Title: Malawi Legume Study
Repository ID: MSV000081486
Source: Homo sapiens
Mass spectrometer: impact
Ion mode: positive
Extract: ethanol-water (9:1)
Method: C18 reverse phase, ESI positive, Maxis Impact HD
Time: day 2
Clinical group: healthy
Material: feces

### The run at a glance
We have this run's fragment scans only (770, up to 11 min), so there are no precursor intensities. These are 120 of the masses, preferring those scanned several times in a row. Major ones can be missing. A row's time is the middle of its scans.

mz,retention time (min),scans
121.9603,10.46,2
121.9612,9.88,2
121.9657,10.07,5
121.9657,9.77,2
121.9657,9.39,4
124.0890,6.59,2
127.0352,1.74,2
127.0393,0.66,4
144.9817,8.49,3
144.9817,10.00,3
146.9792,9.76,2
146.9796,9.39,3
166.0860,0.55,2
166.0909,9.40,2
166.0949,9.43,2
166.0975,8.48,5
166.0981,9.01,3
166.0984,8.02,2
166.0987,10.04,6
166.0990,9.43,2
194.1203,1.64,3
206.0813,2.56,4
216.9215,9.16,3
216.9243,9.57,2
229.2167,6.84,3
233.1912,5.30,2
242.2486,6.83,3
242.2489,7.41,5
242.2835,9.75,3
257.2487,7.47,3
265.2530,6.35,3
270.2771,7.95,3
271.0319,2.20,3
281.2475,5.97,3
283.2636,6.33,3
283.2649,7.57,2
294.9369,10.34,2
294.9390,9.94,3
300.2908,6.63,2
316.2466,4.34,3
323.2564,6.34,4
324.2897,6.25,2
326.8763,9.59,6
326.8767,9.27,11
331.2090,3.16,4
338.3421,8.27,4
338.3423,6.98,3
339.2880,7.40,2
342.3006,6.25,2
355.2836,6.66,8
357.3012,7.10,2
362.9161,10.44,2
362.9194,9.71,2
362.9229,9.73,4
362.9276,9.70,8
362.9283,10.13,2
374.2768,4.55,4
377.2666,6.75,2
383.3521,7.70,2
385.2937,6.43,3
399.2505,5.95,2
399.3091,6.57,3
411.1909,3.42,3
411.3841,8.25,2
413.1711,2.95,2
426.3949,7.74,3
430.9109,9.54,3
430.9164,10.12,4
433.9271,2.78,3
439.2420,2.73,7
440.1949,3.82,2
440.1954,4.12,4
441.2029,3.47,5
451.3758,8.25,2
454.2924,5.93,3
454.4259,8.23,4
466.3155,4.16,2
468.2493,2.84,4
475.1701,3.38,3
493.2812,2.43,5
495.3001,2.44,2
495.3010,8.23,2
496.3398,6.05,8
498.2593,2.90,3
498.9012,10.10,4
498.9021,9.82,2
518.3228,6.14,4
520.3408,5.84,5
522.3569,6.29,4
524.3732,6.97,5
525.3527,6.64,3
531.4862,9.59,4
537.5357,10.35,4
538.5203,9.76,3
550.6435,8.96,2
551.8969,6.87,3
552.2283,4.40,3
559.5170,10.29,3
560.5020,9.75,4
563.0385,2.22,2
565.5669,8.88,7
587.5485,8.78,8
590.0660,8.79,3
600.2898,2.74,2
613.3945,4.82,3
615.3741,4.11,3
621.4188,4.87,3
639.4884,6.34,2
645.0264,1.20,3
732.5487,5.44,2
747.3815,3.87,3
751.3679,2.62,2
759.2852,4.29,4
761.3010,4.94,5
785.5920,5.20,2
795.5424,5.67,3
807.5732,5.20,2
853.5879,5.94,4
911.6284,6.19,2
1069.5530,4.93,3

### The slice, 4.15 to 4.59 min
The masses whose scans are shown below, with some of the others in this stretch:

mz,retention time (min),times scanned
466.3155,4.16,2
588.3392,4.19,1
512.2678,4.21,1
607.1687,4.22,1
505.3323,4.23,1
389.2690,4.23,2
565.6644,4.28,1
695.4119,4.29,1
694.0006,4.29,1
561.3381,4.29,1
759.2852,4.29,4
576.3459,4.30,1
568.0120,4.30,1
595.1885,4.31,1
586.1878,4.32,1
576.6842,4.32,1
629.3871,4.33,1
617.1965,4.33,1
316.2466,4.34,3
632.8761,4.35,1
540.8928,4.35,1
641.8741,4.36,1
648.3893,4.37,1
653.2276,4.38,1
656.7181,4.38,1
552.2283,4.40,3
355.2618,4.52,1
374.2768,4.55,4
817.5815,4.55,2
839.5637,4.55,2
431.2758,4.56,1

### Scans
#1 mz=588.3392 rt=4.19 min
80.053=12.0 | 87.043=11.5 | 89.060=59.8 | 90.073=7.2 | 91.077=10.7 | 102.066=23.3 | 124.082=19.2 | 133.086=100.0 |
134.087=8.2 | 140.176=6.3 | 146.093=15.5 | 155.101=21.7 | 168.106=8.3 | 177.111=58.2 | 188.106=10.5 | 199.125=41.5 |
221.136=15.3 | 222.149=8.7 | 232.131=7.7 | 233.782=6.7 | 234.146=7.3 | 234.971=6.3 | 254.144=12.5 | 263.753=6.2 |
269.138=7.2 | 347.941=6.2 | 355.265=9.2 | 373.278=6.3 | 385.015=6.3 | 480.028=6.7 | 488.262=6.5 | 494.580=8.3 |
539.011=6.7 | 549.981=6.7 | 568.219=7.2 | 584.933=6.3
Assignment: By mass alone: 89.060 C4H9O2+, 87.043 C4H7O2+. Commonly read as 89.060 (polyethylene glycol unit), though other structures fit.

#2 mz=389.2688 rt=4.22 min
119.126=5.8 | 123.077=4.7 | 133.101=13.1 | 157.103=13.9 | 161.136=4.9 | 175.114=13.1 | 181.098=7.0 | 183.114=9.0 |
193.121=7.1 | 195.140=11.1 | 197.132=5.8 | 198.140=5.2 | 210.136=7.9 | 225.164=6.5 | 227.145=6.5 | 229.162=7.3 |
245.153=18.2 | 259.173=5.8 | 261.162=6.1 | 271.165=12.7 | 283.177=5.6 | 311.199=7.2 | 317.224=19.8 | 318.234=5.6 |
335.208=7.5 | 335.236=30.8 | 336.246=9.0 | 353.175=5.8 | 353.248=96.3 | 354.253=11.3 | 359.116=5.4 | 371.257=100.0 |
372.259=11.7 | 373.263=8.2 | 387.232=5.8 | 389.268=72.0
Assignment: Ion C24H37O4+, likely [M+H]+ of C24H36O4; structure open. Confidence 0.73. Class: Steroids and steroid derivatives.
Fragment ions:
  133.101: C10H13+
  193.121: C12H17O2+
  195.140: C12H19O2+
  197.132: C15H17+
  225.164: C17H21+
  245.153: C16H21O2+
  311.199: C21H27O2+
  317.224: C24H29+
  335.236: C24H31O+ (3 H2O lost)
  353.248: C24H33O2+ (2 H2O lost)
  371.257: C24H35O3+ (H2O lost)
  389.268: C24H37O4+ (precursor)
Structure candidates, most likely first:
  CC(CCC(=O)O)C1CCC2C3C(O)C(O)C4CC(O)CCC4(C)C3CC(O)C12C as [M+H-2H2O]+: 10%
  3,12-Diketocholanic acid, CC(CCC(=O)O)C1CCC2C3CCC4CC(=O)CCC4(C)C3CC(=O)C12C as [M+H]+: 9%
  other: 81%

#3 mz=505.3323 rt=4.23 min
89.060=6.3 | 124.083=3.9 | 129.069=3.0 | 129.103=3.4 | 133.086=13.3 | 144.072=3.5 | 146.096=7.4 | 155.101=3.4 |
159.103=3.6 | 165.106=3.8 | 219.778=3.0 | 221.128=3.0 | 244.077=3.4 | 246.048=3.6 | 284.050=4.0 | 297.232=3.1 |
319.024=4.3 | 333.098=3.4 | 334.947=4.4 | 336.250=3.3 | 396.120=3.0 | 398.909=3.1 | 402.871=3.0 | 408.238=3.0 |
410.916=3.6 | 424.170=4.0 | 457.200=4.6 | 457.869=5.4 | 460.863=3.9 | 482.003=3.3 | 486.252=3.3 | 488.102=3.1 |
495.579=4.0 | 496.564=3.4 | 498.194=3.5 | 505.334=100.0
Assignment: By mass alone: 146.096 C10H12N+, 129.103 C6H13N2O+, 89.060 C4H9O2+. Commonly read as 89.060 (polyethylene glycol unit), though other structures fit.

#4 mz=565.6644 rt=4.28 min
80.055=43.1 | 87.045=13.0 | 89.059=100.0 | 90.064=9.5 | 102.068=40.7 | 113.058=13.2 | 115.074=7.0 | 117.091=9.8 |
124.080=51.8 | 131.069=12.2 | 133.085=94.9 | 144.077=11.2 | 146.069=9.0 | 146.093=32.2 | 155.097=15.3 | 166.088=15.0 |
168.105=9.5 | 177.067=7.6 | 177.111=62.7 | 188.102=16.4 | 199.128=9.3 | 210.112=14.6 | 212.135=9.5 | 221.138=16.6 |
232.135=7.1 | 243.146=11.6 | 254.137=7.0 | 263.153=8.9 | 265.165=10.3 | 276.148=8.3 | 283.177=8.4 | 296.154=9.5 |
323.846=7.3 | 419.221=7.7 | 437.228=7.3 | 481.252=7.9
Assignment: By mass alone: 89.059 C4H9O2+, 87.045 C4H7O2+. Commonly read as 89.059 (polyethylene glycol unit), though other structures fit.

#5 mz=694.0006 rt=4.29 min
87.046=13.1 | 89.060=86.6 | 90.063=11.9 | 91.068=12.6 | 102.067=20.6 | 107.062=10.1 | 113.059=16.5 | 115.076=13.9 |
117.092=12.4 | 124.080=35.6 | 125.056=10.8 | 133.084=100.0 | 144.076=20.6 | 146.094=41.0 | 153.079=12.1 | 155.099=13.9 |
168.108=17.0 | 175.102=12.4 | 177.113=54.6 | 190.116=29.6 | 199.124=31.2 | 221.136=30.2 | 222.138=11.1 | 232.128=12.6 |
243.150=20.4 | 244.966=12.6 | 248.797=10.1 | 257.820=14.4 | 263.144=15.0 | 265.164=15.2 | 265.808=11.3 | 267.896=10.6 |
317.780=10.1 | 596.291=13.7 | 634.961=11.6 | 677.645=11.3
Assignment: By mass alone: 117.092 C6H13O2+, 89.060 C4H9O2+. Commonly read as 89.060 (polyethylene glycol unit), though other structures fit.

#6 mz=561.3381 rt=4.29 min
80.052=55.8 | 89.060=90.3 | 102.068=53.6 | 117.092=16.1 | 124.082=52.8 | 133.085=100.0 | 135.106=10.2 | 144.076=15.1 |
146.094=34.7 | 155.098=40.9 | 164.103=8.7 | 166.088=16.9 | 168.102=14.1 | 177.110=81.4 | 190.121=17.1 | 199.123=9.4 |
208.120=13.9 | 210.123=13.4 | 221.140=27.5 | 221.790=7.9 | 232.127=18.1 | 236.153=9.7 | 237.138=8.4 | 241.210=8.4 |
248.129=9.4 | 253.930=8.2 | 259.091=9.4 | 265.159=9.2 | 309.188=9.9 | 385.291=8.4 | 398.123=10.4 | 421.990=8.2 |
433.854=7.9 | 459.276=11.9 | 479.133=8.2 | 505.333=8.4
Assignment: By mass alone: 117.092 C6H13O2+, 89.060 C4H9O2+. Commonly read as 89.060 (polyethylene glycol unit), though other structures fit.

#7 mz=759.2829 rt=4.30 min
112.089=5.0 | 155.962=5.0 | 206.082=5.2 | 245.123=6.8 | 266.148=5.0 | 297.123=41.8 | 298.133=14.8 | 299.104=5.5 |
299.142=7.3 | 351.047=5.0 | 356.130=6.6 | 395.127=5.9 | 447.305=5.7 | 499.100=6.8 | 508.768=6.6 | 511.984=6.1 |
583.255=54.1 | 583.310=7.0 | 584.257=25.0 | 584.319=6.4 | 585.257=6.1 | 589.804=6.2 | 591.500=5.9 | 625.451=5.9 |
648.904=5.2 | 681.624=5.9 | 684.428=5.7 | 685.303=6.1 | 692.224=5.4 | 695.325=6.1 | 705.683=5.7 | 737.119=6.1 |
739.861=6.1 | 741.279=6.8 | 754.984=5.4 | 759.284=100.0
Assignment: Best ion formula, uncertain: C39H43N4O12+. This scan alone may not settle the call. Confidence 0.78.
Fragment ions:
  206.082: C11H12NO3+
  245.123: C9H17N4O4+
  297.123: C17H17N2O3+
  298.133: C20H16N3+
  299.104: C16H15N2O4+
  299.142: C22H19O+
  447.305: C34H39+
  583.255: C33H35N4O6+
  692.224: C38H34N3O10+
  741.279: C39H41N4O11+ (H2O lost)
  759.284: C39H43N4O12+ (precursor)

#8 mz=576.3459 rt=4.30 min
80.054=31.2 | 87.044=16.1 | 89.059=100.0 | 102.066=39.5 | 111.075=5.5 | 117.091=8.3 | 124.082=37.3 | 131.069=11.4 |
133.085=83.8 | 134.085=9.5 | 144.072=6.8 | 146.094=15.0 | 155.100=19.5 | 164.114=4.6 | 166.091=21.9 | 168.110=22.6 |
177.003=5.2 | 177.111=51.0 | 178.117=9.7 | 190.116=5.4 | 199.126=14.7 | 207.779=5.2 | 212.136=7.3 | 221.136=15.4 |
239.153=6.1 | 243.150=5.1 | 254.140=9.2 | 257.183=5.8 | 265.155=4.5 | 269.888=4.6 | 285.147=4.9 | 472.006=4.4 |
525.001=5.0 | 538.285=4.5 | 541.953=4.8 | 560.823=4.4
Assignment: By mass alone: 89.059 C4H9O2+, 87.044 C4H7O2+. Commonly read as 89.059 (polyethylene glycol unit), though other structures fit.

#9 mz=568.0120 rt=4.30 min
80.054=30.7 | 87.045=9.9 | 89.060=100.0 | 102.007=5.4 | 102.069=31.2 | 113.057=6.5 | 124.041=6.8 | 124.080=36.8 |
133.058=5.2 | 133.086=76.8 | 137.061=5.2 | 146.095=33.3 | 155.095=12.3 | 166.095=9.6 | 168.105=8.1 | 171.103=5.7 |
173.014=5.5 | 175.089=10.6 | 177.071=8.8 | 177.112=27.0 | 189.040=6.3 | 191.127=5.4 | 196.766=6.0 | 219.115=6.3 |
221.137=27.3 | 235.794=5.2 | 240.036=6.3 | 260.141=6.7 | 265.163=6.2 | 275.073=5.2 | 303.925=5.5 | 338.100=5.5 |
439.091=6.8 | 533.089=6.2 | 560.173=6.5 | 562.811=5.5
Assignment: By mass alone: 89.060 C4H9O2+, 87.045 C4H7O2+. Commonly read as 89.060 (polyethylene glycol unit), though other structures fit.

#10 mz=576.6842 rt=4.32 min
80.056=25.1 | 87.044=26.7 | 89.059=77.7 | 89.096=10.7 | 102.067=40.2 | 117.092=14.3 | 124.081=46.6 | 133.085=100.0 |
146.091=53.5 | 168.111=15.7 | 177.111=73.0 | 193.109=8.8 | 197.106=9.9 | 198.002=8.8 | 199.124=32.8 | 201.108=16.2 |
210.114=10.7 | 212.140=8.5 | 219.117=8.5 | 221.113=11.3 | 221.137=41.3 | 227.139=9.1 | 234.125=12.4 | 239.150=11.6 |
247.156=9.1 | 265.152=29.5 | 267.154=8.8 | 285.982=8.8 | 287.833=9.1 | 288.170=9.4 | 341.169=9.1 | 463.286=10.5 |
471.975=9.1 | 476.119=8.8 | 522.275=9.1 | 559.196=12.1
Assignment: By mass alone: 146.091 C5H12N3O2+, 117.092 C6H13O2+, 89.096 C5H13O+, 89.059 C4H9O2+, 87.044 C4H7O2+. Commonly read as 89.059 (polyethylene glycol unit), though other structures fit.

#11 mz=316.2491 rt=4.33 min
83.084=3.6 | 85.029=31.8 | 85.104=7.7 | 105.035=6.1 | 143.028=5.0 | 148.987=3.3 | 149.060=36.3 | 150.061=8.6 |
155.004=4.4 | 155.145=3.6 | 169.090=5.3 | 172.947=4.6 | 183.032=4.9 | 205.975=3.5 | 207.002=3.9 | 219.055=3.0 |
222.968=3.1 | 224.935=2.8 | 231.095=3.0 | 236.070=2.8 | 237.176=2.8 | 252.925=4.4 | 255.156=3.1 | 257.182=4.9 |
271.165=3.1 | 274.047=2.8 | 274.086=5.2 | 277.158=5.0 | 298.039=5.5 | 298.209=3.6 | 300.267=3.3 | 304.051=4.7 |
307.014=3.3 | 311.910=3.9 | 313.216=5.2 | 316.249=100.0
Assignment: Best ion formula, uncertain: C17H34NO4+.

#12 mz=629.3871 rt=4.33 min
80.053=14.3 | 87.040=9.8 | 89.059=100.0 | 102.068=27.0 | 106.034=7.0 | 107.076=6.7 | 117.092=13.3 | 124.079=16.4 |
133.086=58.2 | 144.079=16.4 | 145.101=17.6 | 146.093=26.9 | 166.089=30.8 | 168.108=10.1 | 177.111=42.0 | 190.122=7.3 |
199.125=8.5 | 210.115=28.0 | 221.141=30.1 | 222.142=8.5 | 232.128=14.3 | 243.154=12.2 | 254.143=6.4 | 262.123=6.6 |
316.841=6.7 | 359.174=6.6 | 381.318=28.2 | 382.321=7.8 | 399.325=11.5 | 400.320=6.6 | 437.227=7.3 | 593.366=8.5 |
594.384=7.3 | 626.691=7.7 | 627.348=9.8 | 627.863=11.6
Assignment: Ion C33H57O11+, likely [M+H]+ of C33H56O11; structure open. This scan alone may not settle the call. Confidence 0.75.
Fragment ions:
  89.059: C4H9O2+
  117.092: C6H13O2+
  133.086: C6H13O3+
  145.101: C11H13+
  177.111: C8H17O4+
  399.325: C27H43O2+
  593.366: C33H53O9+ (2 H2O lost)

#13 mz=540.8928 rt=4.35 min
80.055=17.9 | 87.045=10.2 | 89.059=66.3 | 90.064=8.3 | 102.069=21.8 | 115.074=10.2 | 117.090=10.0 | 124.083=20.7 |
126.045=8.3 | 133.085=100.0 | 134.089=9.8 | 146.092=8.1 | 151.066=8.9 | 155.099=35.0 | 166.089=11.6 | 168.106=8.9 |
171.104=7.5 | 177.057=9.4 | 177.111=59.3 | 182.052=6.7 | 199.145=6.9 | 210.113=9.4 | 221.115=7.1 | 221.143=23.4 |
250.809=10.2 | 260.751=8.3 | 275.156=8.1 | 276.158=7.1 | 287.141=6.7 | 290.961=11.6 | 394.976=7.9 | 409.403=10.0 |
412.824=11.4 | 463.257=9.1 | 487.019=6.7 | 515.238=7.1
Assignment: By mass alone: 89.059 C4H9O2+, 87.045 C4H7O2+. Commonly read as 89.059 (polyethylene glycol unit), though other structures fit.

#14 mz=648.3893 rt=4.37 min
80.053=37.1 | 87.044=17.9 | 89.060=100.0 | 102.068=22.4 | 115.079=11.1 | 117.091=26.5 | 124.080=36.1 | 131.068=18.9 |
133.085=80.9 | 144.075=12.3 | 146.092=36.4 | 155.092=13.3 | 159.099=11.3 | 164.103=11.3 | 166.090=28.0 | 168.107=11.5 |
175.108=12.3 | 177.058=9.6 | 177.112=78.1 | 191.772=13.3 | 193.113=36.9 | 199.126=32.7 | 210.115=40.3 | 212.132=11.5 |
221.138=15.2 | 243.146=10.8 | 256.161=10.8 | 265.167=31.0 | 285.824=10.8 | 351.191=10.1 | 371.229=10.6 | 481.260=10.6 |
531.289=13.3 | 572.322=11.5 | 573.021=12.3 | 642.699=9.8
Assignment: By mass alone: 146.092 C5H12N3O2+, 89.060 C4H9O2+, 87.044 C4H7O2+. Commonly read as 89.060 (polyethylene glycol unit), though other structures fit.

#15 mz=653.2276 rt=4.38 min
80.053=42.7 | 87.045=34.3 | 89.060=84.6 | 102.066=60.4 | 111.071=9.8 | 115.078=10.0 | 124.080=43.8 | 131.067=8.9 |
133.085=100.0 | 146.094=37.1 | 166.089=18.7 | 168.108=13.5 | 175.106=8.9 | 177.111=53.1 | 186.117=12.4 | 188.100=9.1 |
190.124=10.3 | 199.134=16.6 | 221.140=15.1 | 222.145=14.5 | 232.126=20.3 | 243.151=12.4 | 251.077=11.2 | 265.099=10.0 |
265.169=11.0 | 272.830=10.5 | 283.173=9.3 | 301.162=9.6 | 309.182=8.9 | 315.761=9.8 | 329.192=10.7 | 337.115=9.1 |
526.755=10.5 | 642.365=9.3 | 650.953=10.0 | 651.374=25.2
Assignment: By mass alone: 89.060 C4H9O2+, 87.045 C4H7O2+. Commonly read as 89.060 (polyethylene glycol unit), though other structures fit.

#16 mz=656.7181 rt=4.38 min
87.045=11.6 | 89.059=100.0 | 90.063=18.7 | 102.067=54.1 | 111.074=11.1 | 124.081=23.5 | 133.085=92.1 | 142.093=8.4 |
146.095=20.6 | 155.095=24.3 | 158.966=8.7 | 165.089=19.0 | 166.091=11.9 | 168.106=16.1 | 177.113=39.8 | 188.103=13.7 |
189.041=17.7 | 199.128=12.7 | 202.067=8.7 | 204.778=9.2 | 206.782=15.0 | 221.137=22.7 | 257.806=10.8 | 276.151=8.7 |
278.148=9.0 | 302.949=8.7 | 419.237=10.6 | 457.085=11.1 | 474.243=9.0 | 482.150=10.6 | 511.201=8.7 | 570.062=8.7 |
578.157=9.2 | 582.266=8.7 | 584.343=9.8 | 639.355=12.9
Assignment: By mass alone: 89.059 C4H9O2+, 87.045 C4H7O2+. Commonly read as 89.059 (polyethylene glycol unit), though other structures fit.

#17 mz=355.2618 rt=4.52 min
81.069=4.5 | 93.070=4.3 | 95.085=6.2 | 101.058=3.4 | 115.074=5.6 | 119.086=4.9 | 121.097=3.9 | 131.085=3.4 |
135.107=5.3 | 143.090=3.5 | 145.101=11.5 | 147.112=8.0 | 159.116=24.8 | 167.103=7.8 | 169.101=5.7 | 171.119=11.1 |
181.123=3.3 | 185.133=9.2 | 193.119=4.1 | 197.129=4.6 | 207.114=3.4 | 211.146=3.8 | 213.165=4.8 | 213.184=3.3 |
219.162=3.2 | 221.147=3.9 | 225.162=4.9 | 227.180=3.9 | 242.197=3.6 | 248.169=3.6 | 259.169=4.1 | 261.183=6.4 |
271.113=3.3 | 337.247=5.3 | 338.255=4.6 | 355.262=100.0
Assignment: Best ion formula, uncertain: C24H35O2+.

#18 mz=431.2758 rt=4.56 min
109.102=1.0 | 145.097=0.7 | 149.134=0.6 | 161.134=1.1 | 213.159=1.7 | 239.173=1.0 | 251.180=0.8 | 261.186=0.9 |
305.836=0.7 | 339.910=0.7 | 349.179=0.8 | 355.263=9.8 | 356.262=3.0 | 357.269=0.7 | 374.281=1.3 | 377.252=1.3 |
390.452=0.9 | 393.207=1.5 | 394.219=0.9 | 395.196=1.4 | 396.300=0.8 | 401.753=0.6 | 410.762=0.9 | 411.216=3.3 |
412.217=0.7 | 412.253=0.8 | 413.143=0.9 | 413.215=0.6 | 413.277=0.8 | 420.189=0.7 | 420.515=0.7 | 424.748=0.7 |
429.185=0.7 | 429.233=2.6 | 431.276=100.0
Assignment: Best ion formula, uncertain: C24H40NaO5+. This scan alone may not settle the call.

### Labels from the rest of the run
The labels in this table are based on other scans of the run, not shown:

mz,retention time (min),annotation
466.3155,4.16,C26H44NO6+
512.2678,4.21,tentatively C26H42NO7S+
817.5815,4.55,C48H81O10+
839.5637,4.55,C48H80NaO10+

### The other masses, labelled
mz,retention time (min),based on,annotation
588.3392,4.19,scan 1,unknown
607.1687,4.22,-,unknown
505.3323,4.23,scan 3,unknown
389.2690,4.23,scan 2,probably C24H36O4 [M+H]+
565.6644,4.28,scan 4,unknown
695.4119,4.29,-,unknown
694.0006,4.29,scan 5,unknown
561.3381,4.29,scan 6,unknown
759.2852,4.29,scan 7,tentatively C39H43N4O12+
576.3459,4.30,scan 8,unknown
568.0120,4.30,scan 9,unknown
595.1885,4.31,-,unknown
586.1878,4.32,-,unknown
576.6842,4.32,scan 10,unknown
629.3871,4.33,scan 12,probably C33H56O11 [M+H]+
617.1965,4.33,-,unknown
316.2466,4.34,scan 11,tentatively C17H34NO4+
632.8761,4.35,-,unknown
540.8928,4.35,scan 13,unknown
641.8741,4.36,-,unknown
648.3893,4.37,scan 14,unknown
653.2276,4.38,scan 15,unknown
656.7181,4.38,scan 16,unknown
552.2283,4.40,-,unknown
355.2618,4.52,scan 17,tentatively C24H35O2+
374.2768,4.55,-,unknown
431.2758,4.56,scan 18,tentatively C24H40NaO5+